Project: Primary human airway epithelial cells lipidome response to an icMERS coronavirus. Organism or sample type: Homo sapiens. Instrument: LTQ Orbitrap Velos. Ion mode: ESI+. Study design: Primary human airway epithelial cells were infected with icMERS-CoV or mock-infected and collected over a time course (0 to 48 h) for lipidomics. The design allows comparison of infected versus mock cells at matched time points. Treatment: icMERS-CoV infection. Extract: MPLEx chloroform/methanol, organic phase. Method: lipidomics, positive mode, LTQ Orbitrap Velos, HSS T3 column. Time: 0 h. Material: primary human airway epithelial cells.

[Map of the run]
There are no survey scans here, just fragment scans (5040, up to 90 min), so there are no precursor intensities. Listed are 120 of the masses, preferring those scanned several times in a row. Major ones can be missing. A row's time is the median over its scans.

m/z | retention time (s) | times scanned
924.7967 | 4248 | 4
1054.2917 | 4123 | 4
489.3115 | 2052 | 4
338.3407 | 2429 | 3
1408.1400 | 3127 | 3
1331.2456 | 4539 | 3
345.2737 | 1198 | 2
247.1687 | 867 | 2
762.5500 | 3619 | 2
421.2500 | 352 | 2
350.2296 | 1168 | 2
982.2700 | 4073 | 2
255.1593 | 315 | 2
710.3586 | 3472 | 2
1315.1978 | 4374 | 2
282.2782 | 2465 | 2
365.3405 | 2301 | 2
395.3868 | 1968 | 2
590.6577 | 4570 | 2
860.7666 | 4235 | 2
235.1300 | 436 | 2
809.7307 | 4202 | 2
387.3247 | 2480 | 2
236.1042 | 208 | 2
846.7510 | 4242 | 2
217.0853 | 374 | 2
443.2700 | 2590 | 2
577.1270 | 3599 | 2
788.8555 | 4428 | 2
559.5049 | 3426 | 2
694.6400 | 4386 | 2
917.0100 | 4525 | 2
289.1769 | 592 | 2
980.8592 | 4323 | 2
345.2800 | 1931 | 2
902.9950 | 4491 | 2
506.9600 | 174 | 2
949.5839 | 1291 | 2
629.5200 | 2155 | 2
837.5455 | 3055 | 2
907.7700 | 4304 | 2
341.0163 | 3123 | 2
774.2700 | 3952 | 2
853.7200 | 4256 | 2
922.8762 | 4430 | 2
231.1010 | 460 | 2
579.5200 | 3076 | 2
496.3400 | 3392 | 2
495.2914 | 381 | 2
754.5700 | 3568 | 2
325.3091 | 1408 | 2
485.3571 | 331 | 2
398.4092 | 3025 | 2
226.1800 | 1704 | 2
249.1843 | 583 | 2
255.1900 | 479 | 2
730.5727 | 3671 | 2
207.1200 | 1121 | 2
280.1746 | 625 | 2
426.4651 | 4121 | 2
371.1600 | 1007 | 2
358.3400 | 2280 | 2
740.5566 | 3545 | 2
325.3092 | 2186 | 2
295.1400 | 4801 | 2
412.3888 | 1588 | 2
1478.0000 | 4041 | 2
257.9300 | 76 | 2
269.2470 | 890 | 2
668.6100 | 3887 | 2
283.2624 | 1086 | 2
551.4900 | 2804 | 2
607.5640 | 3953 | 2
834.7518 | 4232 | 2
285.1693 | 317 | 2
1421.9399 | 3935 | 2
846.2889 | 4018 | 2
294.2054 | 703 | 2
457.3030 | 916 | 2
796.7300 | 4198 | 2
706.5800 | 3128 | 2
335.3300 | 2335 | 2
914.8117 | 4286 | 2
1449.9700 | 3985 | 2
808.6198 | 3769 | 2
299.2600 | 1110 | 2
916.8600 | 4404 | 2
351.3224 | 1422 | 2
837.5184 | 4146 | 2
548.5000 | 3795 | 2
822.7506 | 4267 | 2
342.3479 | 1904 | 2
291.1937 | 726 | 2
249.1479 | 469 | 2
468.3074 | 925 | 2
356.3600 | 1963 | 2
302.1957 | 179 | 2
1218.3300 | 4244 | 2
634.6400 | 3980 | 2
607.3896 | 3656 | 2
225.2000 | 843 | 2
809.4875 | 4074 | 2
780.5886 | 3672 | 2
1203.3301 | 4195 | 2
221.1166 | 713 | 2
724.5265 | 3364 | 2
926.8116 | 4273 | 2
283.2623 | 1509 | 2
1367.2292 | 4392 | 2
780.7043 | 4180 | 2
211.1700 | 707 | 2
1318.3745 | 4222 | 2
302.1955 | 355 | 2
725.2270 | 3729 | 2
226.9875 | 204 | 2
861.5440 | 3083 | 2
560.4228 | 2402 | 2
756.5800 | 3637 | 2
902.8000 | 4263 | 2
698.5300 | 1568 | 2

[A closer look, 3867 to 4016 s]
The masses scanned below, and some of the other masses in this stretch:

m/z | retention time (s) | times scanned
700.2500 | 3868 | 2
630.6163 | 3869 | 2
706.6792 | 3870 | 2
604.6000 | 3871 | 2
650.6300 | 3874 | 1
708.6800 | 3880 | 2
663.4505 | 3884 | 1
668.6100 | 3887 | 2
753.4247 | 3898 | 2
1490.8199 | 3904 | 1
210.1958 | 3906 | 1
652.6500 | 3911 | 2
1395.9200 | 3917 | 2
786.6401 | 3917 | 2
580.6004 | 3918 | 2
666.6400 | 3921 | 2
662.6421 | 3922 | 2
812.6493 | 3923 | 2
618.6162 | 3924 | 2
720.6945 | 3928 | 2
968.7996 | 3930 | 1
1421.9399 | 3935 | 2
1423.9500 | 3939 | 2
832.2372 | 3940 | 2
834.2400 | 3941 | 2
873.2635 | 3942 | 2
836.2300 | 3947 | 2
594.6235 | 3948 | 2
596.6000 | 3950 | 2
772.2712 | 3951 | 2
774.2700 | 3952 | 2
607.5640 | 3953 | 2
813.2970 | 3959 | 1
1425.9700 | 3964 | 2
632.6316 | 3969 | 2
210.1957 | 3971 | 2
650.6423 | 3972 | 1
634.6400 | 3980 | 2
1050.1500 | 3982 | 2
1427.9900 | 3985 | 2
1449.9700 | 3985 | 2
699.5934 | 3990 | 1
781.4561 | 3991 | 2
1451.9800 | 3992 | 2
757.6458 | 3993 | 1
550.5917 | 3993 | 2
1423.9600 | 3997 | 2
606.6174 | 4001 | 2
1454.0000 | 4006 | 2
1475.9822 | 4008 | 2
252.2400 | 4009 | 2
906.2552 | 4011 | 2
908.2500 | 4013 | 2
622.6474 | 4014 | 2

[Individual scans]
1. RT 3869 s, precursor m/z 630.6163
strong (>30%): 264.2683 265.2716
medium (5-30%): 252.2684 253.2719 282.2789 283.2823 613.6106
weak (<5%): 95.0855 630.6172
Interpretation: Fragments: 282.2789 C18H36NO+, 264.2683 C18H34N+, 252.2684 C17H34N+. ceramide; Cer 18:1;O2/24:1; C42H81NO3; [M+H-H2O]+.

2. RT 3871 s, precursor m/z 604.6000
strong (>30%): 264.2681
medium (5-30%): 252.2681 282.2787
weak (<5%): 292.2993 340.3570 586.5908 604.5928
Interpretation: Fragments are those of a ceramide. Mass fits Cer 18:1;O2/22:0, C40H79NO3, as [M+H-H2O]+.

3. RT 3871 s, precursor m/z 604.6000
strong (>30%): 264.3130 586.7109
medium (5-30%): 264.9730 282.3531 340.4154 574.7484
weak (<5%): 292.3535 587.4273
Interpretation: Likely inorganic or metal-containing ion. (p = 0.80)

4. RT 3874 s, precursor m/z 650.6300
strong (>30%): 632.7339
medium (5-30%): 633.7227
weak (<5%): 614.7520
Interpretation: Likely inorganic or metal-containing ion. (p = 0.65)

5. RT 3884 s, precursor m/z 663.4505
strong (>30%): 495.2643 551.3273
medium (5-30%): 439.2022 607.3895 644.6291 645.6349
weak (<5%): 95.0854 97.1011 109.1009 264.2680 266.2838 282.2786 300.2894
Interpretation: Assigned ions: 551.3273 C34H48O4P+, 495.2643 C30H40O4P+, 439.2022 C26H32O4P+. Putatively Tris(2,4-di-tert-butylphenyl)phosphate (C42H63O4P, [M+H]+): CC(C)(C)c1ccc(OP(=O)(Oc2ccc(C(C)(C)C)cc2C(C)(C)C)Oc2ccc(C(C)(C)C)cc2C(C)(C)C)c(C(C)(C)C)c1

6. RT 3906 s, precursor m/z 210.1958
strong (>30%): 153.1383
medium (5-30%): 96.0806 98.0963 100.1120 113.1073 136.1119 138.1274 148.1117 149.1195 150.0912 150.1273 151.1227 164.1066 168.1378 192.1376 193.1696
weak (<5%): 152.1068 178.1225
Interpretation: Assigned ions: 153.1383 C9H17N2+, 138.1274 C9H16N+, 98.0963 C6H12N+, 96.0806 C6H10N+. Ion C12H24N3+, likely [M+H]+ of C12H23N3; structure open. (p = 0.83)

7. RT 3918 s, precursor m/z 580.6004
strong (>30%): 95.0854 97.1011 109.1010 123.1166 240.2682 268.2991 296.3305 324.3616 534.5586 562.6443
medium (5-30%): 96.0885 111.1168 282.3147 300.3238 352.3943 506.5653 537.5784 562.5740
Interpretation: Assigned ions: 296.3305 C20H42N+, 240.2682 C16H34N+, 95.0854 C7H11+. Ion C38H78NO2+, likely [M+H]+ of C38H77NO2; structure open. (p = 0.96)

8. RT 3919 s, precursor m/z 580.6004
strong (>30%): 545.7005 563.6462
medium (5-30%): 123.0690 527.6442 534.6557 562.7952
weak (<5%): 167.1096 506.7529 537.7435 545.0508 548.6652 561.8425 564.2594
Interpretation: Likely inorganic or metal-containing ion. (p = 0.65)

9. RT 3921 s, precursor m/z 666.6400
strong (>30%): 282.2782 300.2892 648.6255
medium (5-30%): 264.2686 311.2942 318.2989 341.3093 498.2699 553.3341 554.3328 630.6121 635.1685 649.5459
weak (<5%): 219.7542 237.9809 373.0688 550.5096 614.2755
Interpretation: Ion C42H84NO4+, likely [M+H]+ of C42H83NO4; structure open. (p = 0.92)

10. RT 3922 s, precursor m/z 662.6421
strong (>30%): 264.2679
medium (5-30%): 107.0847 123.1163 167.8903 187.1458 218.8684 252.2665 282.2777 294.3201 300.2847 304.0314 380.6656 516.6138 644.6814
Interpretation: Cer 18:1;O2/25:1, C43H83NO3, [M+H]+; ceramide by its class-specific fragments.

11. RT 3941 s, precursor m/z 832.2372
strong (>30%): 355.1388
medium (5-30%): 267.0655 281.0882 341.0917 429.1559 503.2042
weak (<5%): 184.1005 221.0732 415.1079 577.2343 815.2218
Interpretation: Likely siloxane background ion. This scan alone may not settle the call. (p = 0.93)

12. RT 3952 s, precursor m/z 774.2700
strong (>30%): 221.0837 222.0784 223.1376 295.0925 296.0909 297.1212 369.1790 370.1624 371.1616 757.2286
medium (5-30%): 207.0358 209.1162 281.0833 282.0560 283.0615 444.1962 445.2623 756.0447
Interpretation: Likely siloxane background ion. This scan alone may not settle the call. (p = 0.93)

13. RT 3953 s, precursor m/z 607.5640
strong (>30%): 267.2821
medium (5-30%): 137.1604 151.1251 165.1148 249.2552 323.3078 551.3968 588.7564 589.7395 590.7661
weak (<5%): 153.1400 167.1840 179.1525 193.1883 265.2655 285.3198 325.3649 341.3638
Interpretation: Composition C39H75O4+; not identified further. This scan alone may not settle the call.

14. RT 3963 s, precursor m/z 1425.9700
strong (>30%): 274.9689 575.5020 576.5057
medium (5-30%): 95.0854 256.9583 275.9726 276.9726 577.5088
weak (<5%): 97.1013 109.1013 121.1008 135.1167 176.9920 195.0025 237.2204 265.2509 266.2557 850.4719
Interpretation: Tentatively the lipid CL 68:3 (C77H144O17P2, [M+Na]+).

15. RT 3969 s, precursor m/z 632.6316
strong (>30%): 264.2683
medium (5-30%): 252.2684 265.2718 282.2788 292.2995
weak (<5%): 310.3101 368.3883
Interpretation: Composition C42H82NO2+; not identified further. (p = 1.00)

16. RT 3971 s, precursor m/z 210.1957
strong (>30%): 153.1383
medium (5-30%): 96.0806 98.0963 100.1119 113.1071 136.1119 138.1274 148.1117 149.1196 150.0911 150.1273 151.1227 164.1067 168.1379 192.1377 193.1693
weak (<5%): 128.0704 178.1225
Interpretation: Ion C12H24N3+, likely [M+H]+ of C12H23N3; structure open. (p = 0.83)

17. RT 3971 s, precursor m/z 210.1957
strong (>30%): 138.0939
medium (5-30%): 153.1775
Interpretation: Composition C12H24N3+; not identified further. This scan alone may not settle the call. Much of the strong signal is not assigned to this ion.

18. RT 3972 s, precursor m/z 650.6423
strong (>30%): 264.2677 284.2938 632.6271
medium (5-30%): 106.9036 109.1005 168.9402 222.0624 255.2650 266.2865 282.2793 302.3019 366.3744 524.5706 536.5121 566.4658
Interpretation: Fragments are those of a ceramide. Mass fits Cer 18:1;O2/24:0, C42H83NO3, as [M+H]+. Double-bond positions are not determined.

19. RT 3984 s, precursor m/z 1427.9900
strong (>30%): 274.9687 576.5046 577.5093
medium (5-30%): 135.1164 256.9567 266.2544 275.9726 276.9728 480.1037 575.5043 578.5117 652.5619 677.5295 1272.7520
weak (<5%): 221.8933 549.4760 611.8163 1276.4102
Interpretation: Ion formula probably C79H145O17P2+. The call may need more than this one scan.

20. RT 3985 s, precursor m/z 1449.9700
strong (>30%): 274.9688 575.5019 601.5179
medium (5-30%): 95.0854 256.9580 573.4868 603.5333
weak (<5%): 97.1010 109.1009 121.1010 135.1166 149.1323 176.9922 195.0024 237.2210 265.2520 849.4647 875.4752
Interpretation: Ion formula probably C79H144NaO17P2+. (p = 0.64)

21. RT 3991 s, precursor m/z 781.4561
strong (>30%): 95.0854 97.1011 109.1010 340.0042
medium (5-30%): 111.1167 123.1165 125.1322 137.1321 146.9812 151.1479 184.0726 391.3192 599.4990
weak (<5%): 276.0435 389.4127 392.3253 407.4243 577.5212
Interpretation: Fragments with one fitting formula: 123.1165 C9H15+, 111.1167 C8H15+, 109.1010 C8H13+, 97.1011 C7H13+, 95.0854 C7H11+.

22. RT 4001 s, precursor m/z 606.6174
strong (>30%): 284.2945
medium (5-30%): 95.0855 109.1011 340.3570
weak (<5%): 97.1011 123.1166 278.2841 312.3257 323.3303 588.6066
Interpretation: Assigned product ions: 340.3570 C22H46NO+, 312.3257 C20H42NO+, 284.2945 C18H38NO+, 109.1011 C8H13+, 97.1011 C7H13+, 95.0855 C7H11+. Ion formula probably C40H80NO2+. (p = 0.80)

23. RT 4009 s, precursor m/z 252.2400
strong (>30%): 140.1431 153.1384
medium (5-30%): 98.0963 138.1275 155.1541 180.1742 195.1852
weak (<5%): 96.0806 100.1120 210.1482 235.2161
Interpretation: Fragments: 153.1384 C9H17N2+, 140.1431 C9H18N+. Ion C15H30N3+, likely [M+H]+ of C15H29N3; structure open. (p = 0.76)

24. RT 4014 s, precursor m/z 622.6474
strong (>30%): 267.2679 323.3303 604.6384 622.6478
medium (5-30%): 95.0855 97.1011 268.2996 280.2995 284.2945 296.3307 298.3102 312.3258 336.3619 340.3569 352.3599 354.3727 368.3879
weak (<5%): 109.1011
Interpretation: Peaks explained: 604.6384 C41H82NO+, 354.3727 C23H48NO+, 323.3303 C22H43O+, 298.3102 C19H40NO+, 268.2996 C18H38N+, 267.2679 C18H35O+. Ion C41H84NO2+, likely [M+H]+ of C41H83NO2; structure open. (p = 0.87)

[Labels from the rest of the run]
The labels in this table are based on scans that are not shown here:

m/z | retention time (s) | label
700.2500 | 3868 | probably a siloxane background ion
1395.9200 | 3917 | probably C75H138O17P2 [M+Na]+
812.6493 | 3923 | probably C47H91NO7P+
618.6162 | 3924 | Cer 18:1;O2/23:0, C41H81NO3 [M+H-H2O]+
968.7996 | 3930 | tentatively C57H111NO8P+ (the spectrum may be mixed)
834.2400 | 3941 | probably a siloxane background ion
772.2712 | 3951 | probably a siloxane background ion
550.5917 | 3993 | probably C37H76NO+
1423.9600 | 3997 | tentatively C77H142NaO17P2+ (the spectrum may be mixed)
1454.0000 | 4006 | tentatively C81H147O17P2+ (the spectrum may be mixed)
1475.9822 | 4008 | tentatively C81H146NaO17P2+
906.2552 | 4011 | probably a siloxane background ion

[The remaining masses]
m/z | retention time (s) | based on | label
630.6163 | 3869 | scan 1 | Cer 18:1;O2/24:1, C42H81NO3 [M+H-H2O]+
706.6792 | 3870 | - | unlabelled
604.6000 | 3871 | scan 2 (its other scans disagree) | Cer 18:1;O2/22:0, C40H79NO3 [M+H-H2O]+
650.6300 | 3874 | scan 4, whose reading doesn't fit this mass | unlabelled
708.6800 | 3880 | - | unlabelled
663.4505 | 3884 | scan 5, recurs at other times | putatively Tris(2,4-di-tert-butylphenyl)phosphate, C42H63O4P [M+H]+, usually a lab contaminant (perhaps background, or a peak's tail)
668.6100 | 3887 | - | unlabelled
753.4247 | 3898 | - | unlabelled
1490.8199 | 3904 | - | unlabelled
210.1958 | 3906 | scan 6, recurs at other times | probably C12H23N3 [M+H]+ (perhaps background, or a peak's tail)
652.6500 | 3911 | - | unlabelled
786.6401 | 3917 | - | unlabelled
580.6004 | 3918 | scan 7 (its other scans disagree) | probably C38H77NO2 [M+H]+
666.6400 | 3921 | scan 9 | probably C42H83NO4 [M+H]+
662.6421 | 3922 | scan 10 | Cer 18:1;O2/25:1, C43H83NO3 [M+H]+
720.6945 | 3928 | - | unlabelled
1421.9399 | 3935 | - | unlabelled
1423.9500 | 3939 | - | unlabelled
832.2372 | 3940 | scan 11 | probably a siloxane background ion
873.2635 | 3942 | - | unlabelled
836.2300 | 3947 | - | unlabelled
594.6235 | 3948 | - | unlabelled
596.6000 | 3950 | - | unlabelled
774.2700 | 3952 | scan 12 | probably a siloxane background ion
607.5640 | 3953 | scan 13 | probably C39H75O4+
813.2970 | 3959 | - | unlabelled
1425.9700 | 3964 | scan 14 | tentatively CL 68:3, C77H144O17P2 [M+Na]+
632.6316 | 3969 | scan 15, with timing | probably [M+H-H2O]+ of the molecule that gives 650.6423 (Cer 18:1;O2/24:0)
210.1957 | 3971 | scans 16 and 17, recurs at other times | probably C12H23N3 [M+H]+ (perhaps background, or a peak's tail)
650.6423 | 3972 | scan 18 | Cer 18:1;O2/24:0, C42H83NO3 [M+H]+
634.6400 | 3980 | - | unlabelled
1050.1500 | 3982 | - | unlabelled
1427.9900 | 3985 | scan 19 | tentatively C79H145O17P2+
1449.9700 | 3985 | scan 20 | tentatively C79H144NaO17P2+
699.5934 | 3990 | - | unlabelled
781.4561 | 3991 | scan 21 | unlabelled
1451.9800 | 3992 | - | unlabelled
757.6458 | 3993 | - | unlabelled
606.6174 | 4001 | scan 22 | tentatively C40H80NO2+
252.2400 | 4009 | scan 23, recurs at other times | probably C15H29N3 [M+H]+ (perhaps background, or a peak's tail)
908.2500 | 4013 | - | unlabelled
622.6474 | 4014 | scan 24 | probably C41H83NO2 [M+H]+

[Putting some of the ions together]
- At 3972 s, 2 masses probably come from one molecule, Cer 18:1;O2/24:0 (C42H83NO3): 650.6423 [M+H]+ and 632.6316 [M+H-H2O]+.